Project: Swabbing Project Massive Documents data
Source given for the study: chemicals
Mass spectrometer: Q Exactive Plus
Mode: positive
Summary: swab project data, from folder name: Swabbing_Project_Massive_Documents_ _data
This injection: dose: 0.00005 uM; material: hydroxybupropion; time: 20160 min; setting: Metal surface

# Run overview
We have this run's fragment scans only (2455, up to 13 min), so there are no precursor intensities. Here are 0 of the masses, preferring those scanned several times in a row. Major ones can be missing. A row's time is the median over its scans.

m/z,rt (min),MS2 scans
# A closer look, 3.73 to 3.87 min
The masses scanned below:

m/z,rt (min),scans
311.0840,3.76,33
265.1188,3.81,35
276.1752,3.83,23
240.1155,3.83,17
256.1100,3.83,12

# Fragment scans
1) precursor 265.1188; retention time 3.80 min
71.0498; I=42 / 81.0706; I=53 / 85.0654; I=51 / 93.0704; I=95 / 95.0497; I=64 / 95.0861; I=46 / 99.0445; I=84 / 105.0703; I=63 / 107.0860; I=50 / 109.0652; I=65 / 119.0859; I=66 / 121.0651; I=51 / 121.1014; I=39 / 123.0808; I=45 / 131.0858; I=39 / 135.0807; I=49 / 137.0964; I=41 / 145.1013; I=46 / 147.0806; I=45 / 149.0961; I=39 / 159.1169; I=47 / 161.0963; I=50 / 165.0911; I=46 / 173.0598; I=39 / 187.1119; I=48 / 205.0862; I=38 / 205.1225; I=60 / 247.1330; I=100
Ion formula C13H17N2O4+; adduct and structure open. Class: Carboxylic acids and derivatives. A better scan would help confirm this.
Peak assignments:
  205.0862: C12H13O3+
  173.0598: C11H9O2+
  165.0911: C10H13O2+
  161.0963: C11H13O+
  159.1169: C12H15+
  149.0961: C10H13O+
  147.0806: C10H11O+
  145.1013: C11H13+
  137.0964: C9H13O+
  135.0807: C9H11O+
  131.0858: C10H11+
  123.0808: C8H11O+
  121.1014: C9H13+
  121.0651: C8H9O+
  119.0859: C9H11+
  109.0652: C7H9O+
  107.0860: C8H11+
  105.0703: C8H9+
  99.0445: C5H7O2+
  95.0861: C7H11+
  95.0497: C6H7O+
  93.0704: C7H9+
  85.0654: C5H9O+
  81.0706: C6H9+
  71.0498: C4H7O+

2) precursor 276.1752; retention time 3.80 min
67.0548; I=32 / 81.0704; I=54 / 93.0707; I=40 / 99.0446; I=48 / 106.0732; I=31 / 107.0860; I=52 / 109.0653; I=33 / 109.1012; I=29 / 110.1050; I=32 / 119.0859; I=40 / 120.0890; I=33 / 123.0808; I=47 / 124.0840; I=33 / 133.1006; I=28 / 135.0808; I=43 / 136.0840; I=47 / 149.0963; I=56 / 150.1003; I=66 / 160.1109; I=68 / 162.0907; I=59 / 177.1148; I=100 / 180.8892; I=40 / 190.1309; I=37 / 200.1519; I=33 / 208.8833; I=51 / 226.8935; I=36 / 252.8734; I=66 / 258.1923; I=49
Best ion formula, uncertain: C20H22N+. The call may need more than this one scan.

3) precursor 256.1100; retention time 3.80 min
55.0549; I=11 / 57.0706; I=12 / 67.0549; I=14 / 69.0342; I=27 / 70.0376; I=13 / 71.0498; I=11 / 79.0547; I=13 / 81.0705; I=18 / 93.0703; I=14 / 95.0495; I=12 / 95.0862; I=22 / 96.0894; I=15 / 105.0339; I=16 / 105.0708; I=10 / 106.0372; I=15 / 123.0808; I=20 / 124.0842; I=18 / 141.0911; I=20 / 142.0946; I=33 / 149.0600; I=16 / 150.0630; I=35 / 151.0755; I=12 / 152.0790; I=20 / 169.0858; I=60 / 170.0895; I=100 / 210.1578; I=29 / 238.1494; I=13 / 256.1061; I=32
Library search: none. Formula: undetermined. By mass alone: 105.0708 C8H9+, 95.0862 C7H11+, 93.0703 C7H9+, 81.0705 C6H9+, 79.0547 C6H7+, 71.0498 C4H7O+, 69.0342 C4H5O+, 67.0549 C5H7+, 57.0706 C4H9+, 55.0549 C4H7+.

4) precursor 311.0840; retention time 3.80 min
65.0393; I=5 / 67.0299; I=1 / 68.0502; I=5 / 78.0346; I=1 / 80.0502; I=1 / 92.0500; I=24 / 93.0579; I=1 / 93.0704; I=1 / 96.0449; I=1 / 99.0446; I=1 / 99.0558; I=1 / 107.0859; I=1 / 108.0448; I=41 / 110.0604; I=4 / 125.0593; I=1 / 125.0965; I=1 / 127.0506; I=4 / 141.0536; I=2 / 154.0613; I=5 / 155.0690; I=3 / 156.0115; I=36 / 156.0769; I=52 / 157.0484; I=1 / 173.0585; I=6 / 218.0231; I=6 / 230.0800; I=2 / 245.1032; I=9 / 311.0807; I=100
[M+H]+ of C12H14N4O4S; probably Sulfadimethoxine, COc1cc(NS(=O)(=O)c2ccc(N)cc2)nc(OC)n1 or a near isomer.
Peak assignments:
  311.0807: C12H15N4O4S+ (precursor)
  245.1032: C12H13N4O2+
  218.0231: C6H8N3O4S+
  173.0585: C9H7N3O+•
  156.0769: C6H10N3O2+
  156.0115: C6H6NO2S+
  154.0613: C6H8N3O2+
  127.0506: C5H7N2O2+
  110.0604: C6H8NO+
  108.0448: C6H6NO+
  92.0500: C6H6N+
  68.0502: C4H6N+
  65.0393: C5H5+
Structure candidates for C12H14N4O4S [M+H]+, most likely first:
  0.37 Sulfadimethoxine, COc1cc(NS(=O)(=O)c2ccc(N)cc2)nc(OC)n1
  0.11 Sulfadoxine, COc1ncnc(NS(=O)(=O)c2ccc(N)cc2)c1OC
  0.04 sulphamoprine, COc1cc(OC)nc(NS(=O)(=O)c2ccc(N)cc2)n1
  0.48 something else

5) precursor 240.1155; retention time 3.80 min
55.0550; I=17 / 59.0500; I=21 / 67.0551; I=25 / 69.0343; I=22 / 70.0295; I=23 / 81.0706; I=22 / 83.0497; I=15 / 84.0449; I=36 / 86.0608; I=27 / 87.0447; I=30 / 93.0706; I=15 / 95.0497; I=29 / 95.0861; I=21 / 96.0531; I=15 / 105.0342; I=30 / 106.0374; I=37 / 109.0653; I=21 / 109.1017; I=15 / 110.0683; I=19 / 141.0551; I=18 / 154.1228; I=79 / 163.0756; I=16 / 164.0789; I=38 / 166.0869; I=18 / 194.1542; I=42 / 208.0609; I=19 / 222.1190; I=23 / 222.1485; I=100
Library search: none. Formula: undetermined. By mass alone: 109.1017 C8H13+, 95.0861 C7H11+, 93.0706 C7H9+, 86.0608 C4H8NO+, 84.0449 C4H6NO+, 83.0497 C5H7O+, 81.0706 C6H9+, 70.0295 C3H4NO+, 69.0343 C4H5O+, 67.0551 C5H7+, 59.0500 C3H7O+, 55.0550 C4H7+. Commonly read as 84.0449 (glutamate or glutamine fragment), though other structures fit.

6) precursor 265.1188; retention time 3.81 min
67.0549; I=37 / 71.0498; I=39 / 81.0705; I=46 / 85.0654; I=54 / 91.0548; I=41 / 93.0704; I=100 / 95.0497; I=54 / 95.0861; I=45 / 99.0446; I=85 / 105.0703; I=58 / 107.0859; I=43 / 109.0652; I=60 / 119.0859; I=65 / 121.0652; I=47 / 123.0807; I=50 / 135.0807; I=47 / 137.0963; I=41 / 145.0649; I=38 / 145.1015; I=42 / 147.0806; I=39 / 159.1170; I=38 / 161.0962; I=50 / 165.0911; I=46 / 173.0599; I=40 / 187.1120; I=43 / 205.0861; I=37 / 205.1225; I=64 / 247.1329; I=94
[M+H]+ of C13H16N2O4, probably Phenylacetylglutamine, NC(=O)CCC(NC(=O)Cc1ccccc1)C(=O)O. Class: Carboxylic acids and derivatives. A better scan would help confirm this.
Peak assignments:
  205.0861: C12H13O3+
  173.0599: C11H9O2+
  165.0911: C10H13O2+
  161.0962: C11H13O+
  159.1170: C12H15+
  147.0806: C10H11O+
  145.1015: C11H13+
  145.0649: C10H9O+
  137.0963: C9H13O+
  135.0807: C9H11O+
  123.0807: C8H11O+
  121.0652: C8H9O+ from *C(=O)Cc1ccccc1
  119.0859: C9H11+
  109.0652: C7H9O+
  107.0859: C8H11+
  105.0703: C8H9+
  99.0446: C5H7O2+
  95.0861: C7H11+
  95.0497: C6H7O+
  93.0704: C7H9+ from *Cc1ccccc1
  91.0548: C7H7+ benzyl/tropylium
  85.0654: C5H9O+
  81.0705: C6H9+
  71.0498: C4H7O+
  67.0549: C5H7+
Structure candidates for C13H16N2O4 [M+H]+, most likely first:
  0.73 Phenylacetylglutamine, NC(=O)CCC(NC(=O)Cc1ccccc1)C(=O)O
  0.27 something else

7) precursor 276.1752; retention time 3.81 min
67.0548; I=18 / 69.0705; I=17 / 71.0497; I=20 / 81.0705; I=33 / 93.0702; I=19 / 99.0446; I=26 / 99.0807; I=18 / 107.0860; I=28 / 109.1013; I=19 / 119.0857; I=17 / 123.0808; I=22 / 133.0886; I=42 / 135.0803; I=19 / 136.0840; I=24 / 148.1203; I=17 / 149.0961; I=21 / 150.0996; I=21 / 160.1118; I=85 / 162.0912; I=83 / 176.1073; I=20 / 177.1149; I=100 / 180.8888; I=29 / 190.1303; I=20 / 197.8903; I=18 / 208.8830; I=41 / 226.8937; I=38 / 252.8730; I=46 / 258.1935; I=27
Best ion formula, uncertain: C20H22N+. The call may need more than this one scan.

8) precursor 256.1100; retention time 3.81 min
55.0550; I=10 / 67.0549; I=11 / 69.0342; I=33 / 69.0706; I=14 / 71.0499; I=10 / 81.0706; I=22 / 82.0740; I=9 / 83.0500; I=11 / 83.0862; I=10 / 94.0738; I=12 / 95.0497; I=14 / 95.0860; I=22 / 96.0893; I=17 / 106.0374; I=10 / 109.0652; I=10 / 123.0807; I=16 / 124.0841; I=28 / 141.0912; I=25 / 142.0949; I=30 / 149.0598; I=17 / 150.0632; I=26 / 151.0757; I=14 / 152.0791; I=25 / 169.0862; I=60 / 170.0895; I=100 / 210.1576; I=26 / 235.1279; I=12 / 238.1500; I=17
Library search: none. Formula: undetermined. By mass alone: 95.0860 C7H11+, 95.0497 C6H7O+, 83.0862 C6H11+, 83.0500 C5H7O+, 81.0706 C6H9+, 71.0499 C4H7O+, 69.0706 C5H9+, 69.0342 C4H5O+, 67.0549 C5H7+, 55.0550 C4H7+.

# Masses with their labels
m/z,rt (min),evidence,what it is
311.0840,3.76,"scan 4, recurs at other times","likely Sulfadimethoxine or an isomer, C12H14N4O4S [M+H]+, often an added standard (perhaps background, or a peak's tail)"
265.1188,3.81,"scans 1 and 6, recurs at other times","likely Phenylacetylglutamine, C13H16N2O4 [M+H]+ (perhaps background, or a peak's tail)"
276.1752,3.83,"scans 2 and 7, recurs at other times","tentatively C20H22N+ (perhaps background, or a peak's tail)"
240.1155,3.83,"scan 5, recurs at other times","not assigned (perhaps background, or a peak's tail)"
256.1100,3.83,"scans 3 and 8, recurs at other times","not assigned (perhaps background, or a peak's tail)"